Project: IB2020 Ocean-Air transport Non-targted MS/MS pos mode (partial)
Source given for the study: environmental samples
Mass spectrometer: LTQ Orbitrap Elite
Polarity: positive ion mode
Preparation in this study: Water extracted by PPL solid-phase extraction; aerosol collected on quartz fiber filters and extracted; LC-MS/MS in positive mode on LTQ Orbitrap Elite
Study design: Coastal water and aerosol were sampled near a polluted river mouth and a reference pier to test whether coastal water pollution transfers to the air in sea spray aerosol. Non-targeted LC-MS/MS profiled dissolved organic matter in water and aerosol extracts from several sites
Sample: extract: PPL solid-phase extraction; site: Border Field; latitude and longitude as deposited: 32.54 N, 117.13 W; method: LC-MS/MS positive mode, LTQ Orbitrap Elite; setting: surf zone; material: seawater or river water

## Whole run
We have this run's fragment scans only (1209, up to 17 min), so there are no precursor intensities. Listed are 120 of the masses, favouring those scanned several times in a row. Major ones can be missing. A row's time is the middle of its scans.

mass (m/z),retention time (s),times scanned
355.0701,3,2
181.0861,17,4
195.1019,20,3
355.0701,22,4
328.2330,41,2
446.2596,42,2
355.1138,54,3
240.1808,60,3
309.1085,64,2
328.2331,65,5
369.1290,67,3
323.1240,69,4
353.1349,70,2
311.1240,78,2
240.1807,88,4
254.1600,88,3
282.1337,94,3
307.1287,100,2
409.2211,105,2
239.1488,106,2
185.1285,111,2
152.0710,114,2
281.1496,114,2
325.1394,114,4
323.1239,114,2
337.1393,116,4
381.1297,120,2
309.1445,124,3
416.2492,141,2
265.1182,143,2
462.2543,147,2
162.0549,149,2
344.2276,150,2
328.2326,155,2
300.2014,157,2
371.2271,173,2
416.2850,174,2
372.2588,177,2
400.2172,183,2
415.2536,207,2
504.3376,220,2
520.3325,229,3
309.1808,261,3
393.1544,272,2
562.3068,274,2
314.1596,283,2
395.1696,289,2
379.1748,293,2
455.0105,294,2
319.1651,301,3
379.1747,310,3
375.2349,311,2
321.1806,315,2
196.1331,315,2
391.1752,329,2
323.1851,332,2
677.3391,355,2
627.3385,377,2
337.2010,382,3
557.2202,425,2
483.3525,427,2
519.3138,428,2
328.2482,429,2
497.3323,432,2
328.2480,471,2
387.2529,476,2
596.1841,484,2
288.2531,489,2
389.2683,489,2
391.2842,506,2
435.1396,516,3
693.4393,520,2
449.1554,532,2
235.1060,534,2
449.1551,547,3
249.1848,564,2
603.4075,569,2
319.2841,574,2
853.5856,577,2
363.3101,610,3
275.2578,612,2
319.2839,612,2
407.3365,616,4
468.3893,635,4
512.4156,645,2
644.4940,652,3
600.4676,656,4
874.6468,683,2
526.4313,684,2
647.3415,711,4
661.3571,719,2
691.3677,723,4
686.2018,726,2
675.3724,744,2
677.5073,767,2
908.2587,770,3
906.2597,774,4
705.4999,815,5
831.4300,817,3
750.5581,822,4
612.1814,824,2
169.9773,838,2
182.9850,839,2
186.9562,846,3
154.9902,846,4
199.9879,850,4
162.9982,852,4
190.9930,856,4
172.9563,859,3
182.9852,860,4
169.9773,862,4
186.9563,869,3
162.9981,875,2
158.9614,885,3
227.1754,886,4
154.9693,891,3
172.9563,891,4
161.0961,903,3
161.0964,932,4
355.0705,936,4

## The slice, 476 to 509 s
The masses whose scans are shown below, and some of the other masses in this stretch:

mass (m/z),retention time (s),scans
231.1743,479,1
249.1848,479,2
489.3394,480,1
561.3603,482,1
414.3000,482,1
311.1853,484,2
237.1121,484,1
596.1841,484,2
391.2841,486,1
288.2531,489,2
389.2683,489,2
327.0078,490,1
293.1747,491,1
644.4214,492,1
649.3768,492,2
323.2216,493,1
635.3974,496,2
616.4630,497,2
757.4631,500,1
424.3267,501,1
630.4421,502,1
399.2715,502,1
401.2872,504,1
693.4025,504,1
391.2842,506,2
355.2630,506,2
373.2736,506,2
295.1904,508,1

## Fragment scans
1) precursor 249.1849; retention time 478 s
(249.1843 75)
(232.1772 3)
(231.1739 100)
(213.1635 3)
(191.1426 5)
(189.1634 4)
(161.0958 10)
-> Ion C16H25O2+, likely [M+H]+ of C16H24O2; structure open. Confidence 0.98.
Peaks: 161.0958 C11H13O+ (C5H12O lost); 191.1426 C13H19O+ (C3H6O lost); 231.1739 C16H23O+ (H2O lost); 249.1843 precursor
Ranked candidates for C16H24O2 [M+H]+: 13% CC1=C2CC3CC(CO)C(C)C2(CC1=O)C3(C)C; 8% CCCC1CCC2=C(CCC3(C)C2=CCC3O)O1; 4% CC1(C)CCCC2(C)C1=CC(=O)C1(C)OCCC21; 75% not listed

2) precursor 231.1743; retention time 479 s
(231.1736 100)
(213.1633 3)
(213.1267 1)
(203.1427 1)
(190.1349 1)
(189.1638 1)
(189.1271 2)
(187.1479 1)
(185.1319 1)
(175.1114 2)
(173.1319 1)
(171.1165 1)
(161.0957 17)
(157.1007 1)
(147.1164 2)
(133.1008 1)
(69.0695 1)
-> Elutes with scan 1, and together they fit one molecule, C16H24O2, as [M+H]+ there and [M+H-H2O]+ here. That would make the ion C16H23O+.
Peaks: 133.1008 C10H13+ (C6H10O lost); 147.1164 C11H15+ (C5H8O lost); 157.1007 C12H13+ (C4H10O lost); 161.0957 C11H13O+ (C5H10 lost); 171.1165 C13H15+ (C3H8O lost); 173.1319 C13H17+ (C3H6O lost); 175.1114 C12H15O+ (C4H8 lost); 185.1319 C14H17+ (C2H6O lost); 189.1271 C13H17O+ (C3H6 lost); 203.1427 C14H19O+ (C2H4 lost); 213.1633 C16H21+ (H2O lost); 231.1736 precursor

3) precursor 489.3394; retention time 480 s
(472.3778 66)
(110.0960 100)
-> Ion formula probably C29H46NO5+. What was isolated is the M+1 isotope of that ion. Confidence 0.59.

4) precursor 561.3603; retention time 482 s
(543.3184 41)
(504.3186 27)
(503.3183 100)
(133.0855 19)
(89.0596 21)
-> Ion formula probably C27H54NaO10+. Confidence 0.54.
Peaks: 89.0596 C4H9O2+; 133.0855 C6H13O3+

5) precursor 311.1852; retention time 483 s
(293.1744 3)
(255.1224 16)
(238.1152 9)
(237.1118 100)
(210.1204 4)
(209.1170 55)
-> Ion formula probably C17H27O5+. Confidence 0.83.
Peaks: 209.1170 C12H17O3+; 237.1118 C13H17O4+ (C4H10O lost); 255.1224 C13H19O5+ (C4H8 lost)

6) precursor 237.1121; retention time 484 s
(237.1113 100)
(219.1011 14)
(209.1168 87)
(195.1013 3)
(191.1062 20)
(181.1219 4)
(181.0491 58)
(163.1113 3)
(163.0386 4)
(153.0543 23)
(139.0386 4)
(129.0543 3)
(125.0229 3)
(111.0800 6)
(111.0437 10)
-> The ion is C13H17O4+. Confidence 1.00.
Peaks: 111.0437 C6H7O2+; 111.0800 C7H11O+; 139.0386 C7H7O3+ (C6H10O lost); 153.0543 C8H9O3+ (C5H8O lost); 163.0386 C9H7O3+ (C4H10O lost); 181.0491 C9H9O4+ (C4H8 lost); 181.1219 C11H17O2+ (C2O2 lost); 191.1062 C12H15O2+ (CH2O2 lost); 209.1168 C12H17O3+ (CO lost); 219.1011 C13H15O3+ (H2O lost); 237.1113 precursor

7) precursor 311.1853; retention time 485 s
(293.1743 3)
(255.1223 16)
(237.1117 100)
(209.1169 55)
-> Ion C17H27O5+, likely [M+H]+ of C17H26O5; structure open. Confidence 0.83.
Peaks: 209.1169 C12H17O3+; 237.1117 C13H17O4+ (C4H10O lost); 255.1223 C13H19O5+ (C4H8 lost)

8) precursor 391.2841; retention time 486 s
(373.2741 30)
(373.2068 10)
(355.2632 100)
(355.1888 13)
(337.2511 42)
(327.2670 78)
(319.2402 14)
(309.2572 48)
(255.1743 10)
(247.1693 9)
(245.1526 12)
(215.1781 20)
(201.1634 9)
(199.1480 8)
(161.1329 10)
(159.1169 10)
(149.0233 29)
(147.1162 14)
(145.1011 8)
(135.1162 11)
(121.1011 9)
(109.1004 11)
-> [M+H]+ of C24H38O4; best candidate, uncertain: 12-Ketolithocholic acid, CC(CCC(=O)O)C1CCC2C3CCC4CC(O)CCC4(C)C3CC(=O)C12C. Confidence 0.58. Likely class: Steroids and steroid derivatives.
Peaks: 109.1004 C8H13+; 121.1011 C9H13+; 135.1162 C10H15+; 145.1011 C11H13+; 147.1162 C11H15+; 149.0233 C8H5O3+; 159.1169 C12H15+; 161.1329 C12H17+; 199.1480 C15H19+; 201.1634 C15H21+; 215.1781 C16H23+; 245.1526 C16H21O2+; 247.1693 C16H23O2+; 309.2572 C23H33+; 319.2402 C24H31+; 327.2670 C23H35O+ (CH2O2 + H2O lost); 337.2511 C24H33O+ (3 H2O lost)
Ranked candidates for C24H38O4 [M+H]+: 58% 12-Ketolithocholic acid, CC(CCC(=O)O)C1CCC2C3CCC4CC(O)CCC4(C)C3CC(=O)C12C; 4% 3a,7k-chenodeoxy-cholic-acid, CC(CCC(=O)O)C1CCC2C3C(=O)CC4CC(O)CCC4(C)C3CCC12C; 4% 3beta-Hydroxy-11-oxo-5beta-cholan-24-oic Acid, CC(CCC(=O)O)C1CCC2C3CCC4CC(O)CCC4(C)C3C(=O)CC12C; 3% 7beta-Hydroxy-12-oxo-5beta-cholan-24-oic Acid, CC(CCC(=O)O)C1CCC2C3C(O)CC4CCCCC4(C)C3CC(=O)C12C; 31% not listed

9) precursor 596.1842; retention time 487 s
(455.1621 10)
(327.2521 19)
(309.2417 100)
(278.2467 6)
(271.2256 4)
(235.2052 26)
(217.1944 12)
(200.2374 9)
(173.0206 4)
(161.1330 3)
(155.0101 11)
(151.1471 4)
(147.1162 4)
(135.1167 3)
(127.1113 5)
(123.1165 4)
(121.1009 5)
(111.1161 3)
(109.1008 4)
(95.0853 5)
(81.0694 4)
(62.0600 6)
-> Small ions: 127.1113 C8H15O+, 62.0600 C2H8NO+.

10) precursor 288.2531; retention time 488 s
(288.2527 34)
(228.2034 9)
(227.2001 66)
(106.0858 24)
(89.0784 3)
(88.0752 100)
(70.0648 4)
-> Lauryl diethanolamide, CCCCCCCCCCCC(=O)N(CCO)CCO or a close isomer (C16H33NO3, [M+H]+). Confidence 0.96. Likely class: Fatty Acyls.
Peaks: 70.0648 C4H8N+; 88.0752 C4H10NO+; 106.0858 C4H12NO2+; 227.2001 C14H27O2+ (C2H7NO lost); 288.2527 precursor
Ranked candidates for C16H33NO3 [M+H]+: 15% Lauryl diethanolamide, CCCCCCCCCCCC(=O)N(CCO)CCO; 85% not listed

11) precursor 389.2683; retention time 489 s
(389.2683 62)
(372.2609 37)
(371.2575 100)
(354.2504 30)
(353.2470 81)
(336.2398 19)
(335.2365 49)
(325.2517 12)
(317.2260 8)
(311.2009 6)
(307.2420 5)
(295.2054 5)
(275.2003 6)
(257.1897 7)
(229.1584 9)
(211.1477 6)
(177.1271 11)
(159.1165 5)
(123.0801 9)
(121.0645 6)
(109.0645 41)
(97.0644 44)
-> [M+H]+ of C24H36O4; a weak lead is 12beta-Hydroxy-3-oxochol-4-en-24-oic Acid, CC(CCC(=O)O)C1CCC2C3CCC4=CC(=O)CCC4(C)C3CC(O)C12C or something close to it. Confidence 0.51.
Peaks: 97.0644 C6H9O+; 109.0645 C7H9O+; 121.0645 C8H9O+; 123.0801 C8H11O+; 159.1165 C12H15+; 177.1271 C12H17O+; 211.1477 C16H19+; 229.1584 C16H21O+; 257.1897 C18H25O+; 275.2003 C18H27O2+; 295.2054 C21H27O+; 317.2260 C24H29+; 325.2517 C23H33O+ (CH2O2 + H2O lost); 335.2365 C24H31O+ (3 H2O lost); 353.2470 C24H33O2+ (2 H2O lost); 371.2575 C24H35O3+ (H2O lost); 389.2683 precursor
Ranked candidates for C24H36O4 [M+H]+: 34% 12beta-Hydroxy-3-oxochol-4-en-24-oic Acid, CC(CCC(=O)O)C1CCC2C3CCC4=CC(=O)CCC4(C)C3CC(O)C12C; 5% 6beta-Hydroxy-3-oxochol-4-en-24-oic Acid, CC(CCC(=O)O)C1CCC2C3CC(O)C4=CC(=O)CCC4(C)C3CCC12C; 61% not listed

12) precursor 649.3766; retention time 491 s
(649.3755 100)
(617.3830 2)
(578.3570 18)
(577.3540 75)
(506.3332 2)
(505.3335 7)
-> Ion C30H58NaO13+, likely [M+Na]+ of C30H58O13; structure open. Another ion of the same compound would help confirm this. Confidence 0.92.
Peaks: 505.3335 C24H50NaO9+; 577.3540 C27H54NaO11+ (C3H4O2 lost); 649.3755 precursor

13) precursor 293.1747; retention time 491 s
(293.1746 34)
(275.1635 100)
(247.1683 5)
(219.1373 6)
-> Ion C17H25O4+, likely [M+H]+ of C17H24O4; structure open. Confidence 0.86.
Peaks: 219.1373 C14H19O2+ (C3H6O2 lost); 247.1683 C16H23O2+ (CH2O2 lost); 275.1635 C17H23O3+ (H2O lost); 293.1746 precursor

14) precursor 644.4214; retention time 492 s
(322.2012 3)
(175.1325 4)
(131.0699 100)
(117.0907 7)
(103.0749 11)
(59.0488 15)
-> Elutes with scan 12, and the two masses fit one molecule, C30H58O13, as [M+Na]+ there and [M+NH4]+ here. So this ion is probably C30H62NO13+.
Peaks: 59.0488 C3H7O+; 103.0749 C5H11O2+; 117.0907 C6H13O2+; 131.0699 C6H11O3+

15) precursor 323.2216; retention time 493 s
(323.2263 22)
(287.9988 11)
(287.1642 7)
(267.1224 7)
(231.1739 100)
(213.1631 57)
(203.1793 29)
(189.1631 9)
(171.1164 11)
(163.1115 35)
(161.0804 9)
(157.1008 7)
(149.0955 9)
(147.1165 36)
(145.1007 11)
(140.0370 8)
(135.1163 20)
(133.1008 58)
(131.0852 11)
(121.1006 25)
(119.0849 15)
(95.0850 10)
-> The ion is C19H31O4+. Confidence 1.00.
Peaks: 95.0850 C7H11+; 119.0849 C9H11+; 121.1006 C9H13+; 131.0852 C10H11+; 133.1008 C10H13+; 135.1163 C10H15+; 145.1007 C11H13+; 147.1165 C11H15+; 149.0955 C10H13O+; 157.1008 C12H13+; 161.0804 C7H13O4+; 163.1115 C11H15O+; 171.1164 C13H15+; 189.1631 C14H21+; 203.1793 C15H23+; 213.1631 C16H21+; 231.1739 C16H23O+ (C3H8O3 lost)

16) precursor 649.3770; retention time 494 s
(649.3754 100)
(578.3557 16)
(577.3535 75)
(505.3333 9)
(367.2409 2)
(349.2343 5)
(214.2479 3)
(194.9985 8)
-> Ion C30H58NaO13+, likely [M+Na]+ of C30H58O13; structure open. Another ion of the same compound would help confirm this. Confidence 0.92.
Peaks: 349.2343 C19H34NaO4+; 505.3333 C24H50NaO9+; 577.3535 C27H54NaO11+ (C3H4O2 lost); 649.3754 precursor

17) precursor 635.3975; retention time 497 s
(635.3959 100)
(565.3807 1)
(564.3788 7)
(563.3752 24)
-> Ion C30H60NaO12+, likely [M+Na]+ of C30H60O12; structure open. Another ion of the same compound would help confirm this. Confidence 0.87.

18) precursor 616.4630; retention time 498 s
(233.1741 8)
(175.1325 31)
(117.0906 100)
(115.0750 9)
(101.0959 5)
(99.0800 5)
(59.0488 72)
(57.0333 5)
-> Likely PPG (10), CC(O)COC(C)COC(C)COC(C)COC(C)COC(C)COC(C)COC(C)COC(C)COC(C)CO (C30H62O11, [M+NH4]+). Confidence 0.81.
Peaks: 57.0333 C3H5O+; 59.0488 C3H7O+; 99.0800 C6H11O+; 101.0959 C6H13O+; 115.0750 C6H11O2+; 117.0906 C6H13O2+; 175.1325 C9H19O3+; 233.1741 C12H25O4+
Ranked candidates for C30H62O11 [M+NH4]+: 81% PPG (10), CC(O)COC(C)COC(C)COC(C)COC(C)COC(C)COC(C)COC(C)COC(C)COC(C)CO; 6% CC(O)COC(C)COC(C)COC(C)COC(C)COCC(C)OCC(C)OCC(C)OCC(C)OCC(C)O; 13% not listed

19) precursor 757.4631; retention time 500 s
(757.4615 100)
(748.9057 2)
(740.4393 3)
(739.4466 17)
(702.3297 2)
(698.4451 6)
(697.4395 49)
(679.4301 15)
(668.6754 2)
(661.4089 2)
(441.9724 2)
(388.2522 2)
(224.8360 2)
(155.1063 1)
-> Ion C42H65N2O10+, likely [M+H]+ of C42H64N2O10; structure open. Confidence 0.71.
Peaks: 679.4301 C40H59N2O7+ (C2H6O3 lost); 697.4395 C40H61N2O8+ (C2H4O2 lost); 757.4615 precursor
Ranked candidates for C42H64N2O10 [M+H]+: 5% CNCCNCC1(O)C2OC(=O)C=C2C2C(CC3(O)C2(C)CCC2C3(O)CC3CC(C(C)C4CCCC4)CCC4C(O)CCC2(C=O)C34OC(C)=O)C1O (in silico); 3% CNCCNCC1(O)C2OC(=O)C=C2C2C(CC3(OC(C)=O)C2(C)CCC2C3(O)CC3CC(C(C)C4CCCC4)CCC4C(O)CCC2(C=O)C34O)C1O (in silico); 3% CNCCNCC1(O)C2OC(=O)C=C2C2C(CC3(O)C2(C)CCC2C3(O)CC3CC(C(C)C4CCCC4)CCC4C(OC(C)=O)CCC2(C=O)C34O)C1O (in silico); 89% not listed

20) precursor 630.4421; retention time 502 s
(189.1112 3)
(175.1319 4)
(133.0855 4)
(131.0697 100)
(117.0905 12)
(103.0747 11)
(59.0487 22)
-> Ion C30H64NO12+, likely [M+NH4]+ of C30H60O12; structure open. Confidence 0.95.
Peaks: 59.0487 C3H7O+; 103.0747 C5H11O2+; 117.0905 C6H13O2+; 131.0697 C6H11O3+; 133.0855 C6H13O3+
Ranked candidates for C30H60O12 [M+NH4]+: 11% CC(O)COC(C)COC(C)COC(C)COC(C)COC(C)COC(C)COC(C)COC(C)COC(C)C(=O)O (in silico); 4% CC(O)COC(C)COC(C)COC(C)COC(C)COC(C)COC(C)COC(C)COC(C)COCCC(=O)O; 85% not listed

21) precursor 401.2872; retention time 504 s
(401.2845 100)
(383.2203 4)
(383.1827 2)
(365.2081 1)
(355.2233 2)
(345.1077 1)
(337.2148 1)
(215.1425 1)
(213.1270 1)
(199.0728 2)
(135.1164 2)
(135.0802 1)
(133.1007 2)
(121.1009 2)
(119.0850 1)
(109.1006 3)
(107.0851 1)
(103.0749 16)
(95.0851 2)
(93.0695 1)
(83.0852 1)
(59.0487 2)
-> Small ions: 135.1164 C10H15+, 135.0802 C9H11O+, 133.1007 C10H13+, 121.1009 C9H13+, 119.0850 C9H11+, 109.1006 C8H13+, 107.0851 C8H11+, 103.0749 C5H11O2+, 95.0851 C7H11+, 93.0695 C7H9+, 83.0852 C6H11+, 59.0487 C3H7O+.

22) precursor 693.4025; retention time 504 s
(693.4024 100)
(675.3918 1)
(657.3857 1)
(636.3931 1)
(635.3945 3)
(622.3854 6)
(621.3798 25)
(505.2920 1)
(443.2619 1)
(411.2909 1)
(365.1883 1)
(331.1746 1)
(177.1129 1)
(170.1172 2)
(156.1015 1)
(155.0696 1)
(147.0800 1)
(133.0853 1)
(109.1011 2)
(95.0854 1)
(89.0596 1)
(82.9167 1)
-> Formula C37H50F2N8O3 ([M+H]+), rings plus double bonds: 16. No structure assigned.
Peaks: 95.0854 C7H11+; 109.1011 C8H13+; 147.0800 C10H11O+; 155.0696 C8H11O3+; 170.1172 C9H16NO2+; 331.1746 C17H23N4O3+; 505.2920 C28H37N6O3+; 635.3945 C35H50FN7O3+•; 675.3918 C37H49F2N8O2+ (H2O lost); 693.4024 precursor

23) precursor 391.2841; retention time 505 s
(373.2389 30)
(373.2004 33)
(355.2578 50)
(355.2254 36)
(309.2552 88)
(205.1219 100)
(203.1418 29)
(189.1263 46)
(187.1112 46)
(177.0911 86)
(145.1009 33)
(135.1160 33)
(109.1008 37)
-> Ion C24H39O4+, likely [M+H]+ of C24H38O4; structure open. Confidence 0.78. Likely class: Steroids and steroid derivatives.
Peaks: 109.1008 C8H13+; 135.1160 C10H15+; 145.1009 C11H13+; 177.0911 C11H13O2+; 187.1112 C13H15O+; 189.1263 C13H17O+; 203.1418 C14H19O+; 205.1219 C13H17O2+
Ranked candidates for C24H38O4 [M+H]+: 29% 3beta-Hydroxy-11-oxo-5beta-cholan-24-oic Acid, CC(CCC(=O)O)C1CCC2C3CCC4CC(O)CCC4(C)C3C(=O)CC12C; 11% 3alpha,7beta-Dihydroxy-5beta-chol-22-en-24-oic Acid, CC(C=CC(=O)O)C1CCC2C3C(O)CC4CC(O)CCC4(C)C3CCC12C; 10% CC(CCC(=O)O)C1CCC2C3CCC4CCCCC4(C)C3C(=O)C(O)C12C; 7% 7beta-Hydroxy-12-oxo-5beta-cholan-24-oic Acid, CC(CCC(=O)O)C1CCC2C3C(O)CC4CCCCC4(C)C3CC(=O)C12C; 7% 12-Ketolithocholic acid, CC(CCC(=O)O)C1CCC2C3CCC4CC(O)CCC4(C)C3CC(=O)C12C; 36% not listed

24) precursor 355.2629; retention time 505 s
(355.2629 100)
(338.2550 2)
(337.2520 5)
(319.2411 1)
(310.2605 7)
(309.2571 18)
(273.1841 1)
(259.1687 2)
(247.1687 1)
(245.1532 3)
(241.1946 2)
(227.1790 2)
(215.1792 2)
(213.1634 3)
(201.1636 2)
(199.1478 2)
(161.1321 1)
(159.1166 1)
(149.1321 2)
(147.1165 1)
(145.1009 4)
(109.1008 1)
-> Appears at about the same time as scan 23, and together they fit one molecule, C24H38O4, as [M+H]+ there and [M+H-2H2O]+ here. That would make the ion C24H35O2+.
Peaks: 109.1008 C8H13+; 145.1009 C11H13+; 147.1165 C11H15+; 149.1321 C11H17+; 159.1166 C12H15+; 161.1321 C12H17+; 199.1478 C15H19+; 201.1636 C15H21+; 213.1634 C16H21+; 215.1792 C16H23+; 227.1790 C17H23+; 241.1946 C18H25+; 245.1532 C16H21O2+; 247.1687 C16H23O2+; 259.1687 C17H23O2+ (C7H12 lost); 273.1841 C18H25O2+ (C6H10 lost); 309.2571 C23H33+ (CH2O2 lost); 319.2411 C24H31+ (2 H2O lost); 337.2520 C24H33O+ (H2O lost); 355.2629 precursor

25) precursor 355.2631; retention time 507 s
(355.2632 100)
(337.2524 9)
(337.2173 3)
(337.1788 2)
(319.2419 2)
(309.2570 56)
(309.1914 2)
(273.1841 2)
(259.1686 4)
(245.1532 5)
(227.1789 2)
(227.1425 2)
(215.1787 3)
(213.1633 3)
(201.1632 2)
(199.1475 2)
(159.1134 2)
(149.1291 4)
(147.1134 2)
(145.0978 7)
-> Comes out with scan 23, and the two masses fit one molecule, C24H38O4, as [M+H]+ there and [M+H-2H2O]+ here. So this ion is probably C24H35O2+.
Peaks: 213.1633 C16H21+; 215.1787 C16H23+; 245.1532 C16H21O2+; 259.1686 C17H23O2+ (C7H12 lost); 309.2570 C23H33+ (CH2O2 lost); 319.2419 C24H31+ (2 H2O lost); 337.2524 C24H33O+ (H2O lost); 355.2632 precursor

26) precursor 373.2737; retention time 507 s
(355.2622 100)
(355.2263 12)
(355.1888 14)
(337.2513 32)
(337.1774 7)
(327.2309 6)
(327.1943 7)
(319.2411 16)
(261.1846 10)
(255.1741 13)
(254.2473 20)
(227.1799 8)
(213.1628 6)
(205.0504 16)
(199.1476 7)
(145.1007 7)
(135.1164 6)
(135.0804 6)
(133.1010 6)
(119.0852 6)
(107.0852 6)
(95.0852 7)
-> Appears at about the same time as scan 23, and together they fit one molecule, C24H38O4, as [M+H]+ there and [M+H-H2O]+ here. So this ion is probably C24H37O3+.
Peaks: 95.0852 C7H11+; 107.0852 C8H11+; 119.0852 C9H11+; 133.1010 C10H13+; 135.0804 C9H11O+; 135.1164 C10H15+; 145.1007 C11H13+; 199.1476 C15H19+; 213.1628 C16H21+; 255.1741 C18H23O+; 261.1846 C17H25O2+; 319.2411 C24H31+ (3 H2O lost); 327.2309 C22H31O2+ (C2H6O lost); 337.2513 C24H33O+ (2 H2O lost); 355.2622 C24H35O2+ (H2O lost)

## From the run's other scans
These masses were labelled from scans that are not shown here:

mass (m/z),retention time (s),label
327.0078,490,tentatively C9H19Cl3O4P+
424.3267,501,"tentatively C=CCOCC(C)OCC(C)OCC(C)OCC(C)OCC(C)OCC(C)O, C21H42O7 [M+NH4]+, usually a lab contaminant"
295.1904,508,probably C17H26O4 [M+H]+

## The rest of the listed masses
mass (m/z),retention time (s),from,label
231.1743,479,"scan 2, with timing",probably [M+H-H2O]+ of the molecule that gives 249.1848 (C16H24O2)
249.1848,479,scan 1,probably C16H24O2 [M+H]+
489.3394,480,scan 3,perhaps an isotope peak of C29H46NO5+
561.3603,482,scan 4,tentatively C27H54NaO10+
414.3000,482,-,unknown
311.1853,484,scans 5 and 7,probably C17H26O5 [M+H]+
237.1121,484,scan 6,C13H17O4+
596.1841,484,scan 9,unknown
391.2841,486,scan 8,"tentatively 12-Ketolithocholic acid, C24H38O4 [M+H]+"
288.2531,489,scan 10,"Lauryl diethanolamide or an isomer, C16H33NO3 [M+H]+, usually a lab contaminant"
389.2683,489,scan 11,"tentatively 12beta-Hydroxy-3-oxochol-4-en-24-oic Acid or an isomer, C24H36O4 [M+H]+"
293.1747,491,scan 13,probably C17H24O4 [M+H]+
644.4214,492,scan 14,probably C30H58O13 [M+NH4]+
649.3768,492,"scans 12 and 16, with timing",probably [M+Na]+ of the molecule that gives 644.4214 (C30H58O13)
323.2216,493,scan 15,C19H31O4+
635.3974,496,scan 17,probably C30H60O12 [M+Na]+
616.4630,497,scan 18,"likely PPG (10), C30H62O11 [M+NH4]+, usually a lab contaminant"
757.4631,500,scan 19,probably C42H64N2O10 [M+H]+
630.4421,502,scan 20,probably C30H60O12 [M+NH4]+
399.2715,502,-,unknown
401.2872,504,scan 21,unknown
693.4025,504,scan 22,probably C37H50F2N8O3 [M+H]+
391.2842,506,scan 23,probably C24H38O4 [M+H]+
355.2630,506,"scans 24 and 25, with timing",probably [M+H-2H2O]+ of the molecule that gives 391.2842 (C24H38O4)
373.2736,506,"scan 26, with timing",probably [M+H-H2O]+ of the molecule that gives 391.2842 (C24H38O4)

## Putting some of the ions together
- At 479 s, 2 masses probably come from one molecule, C16H24O2: 249.1848 [M+H]+ and 231.1743 [M+H-H2O]+.
- At 492 s, 2 masses probably come from one molecule, C30H58O13: 644.4214 [M+NH4]+ and 649.3768 [M+Na]+.
- At 506 s, 3 masses probably come from one molecule, C24H38O4: 391.2842 [M+H]+, 373.2736 [M+H-H2O]+ and 355.2630 [M+H-2H2O]+.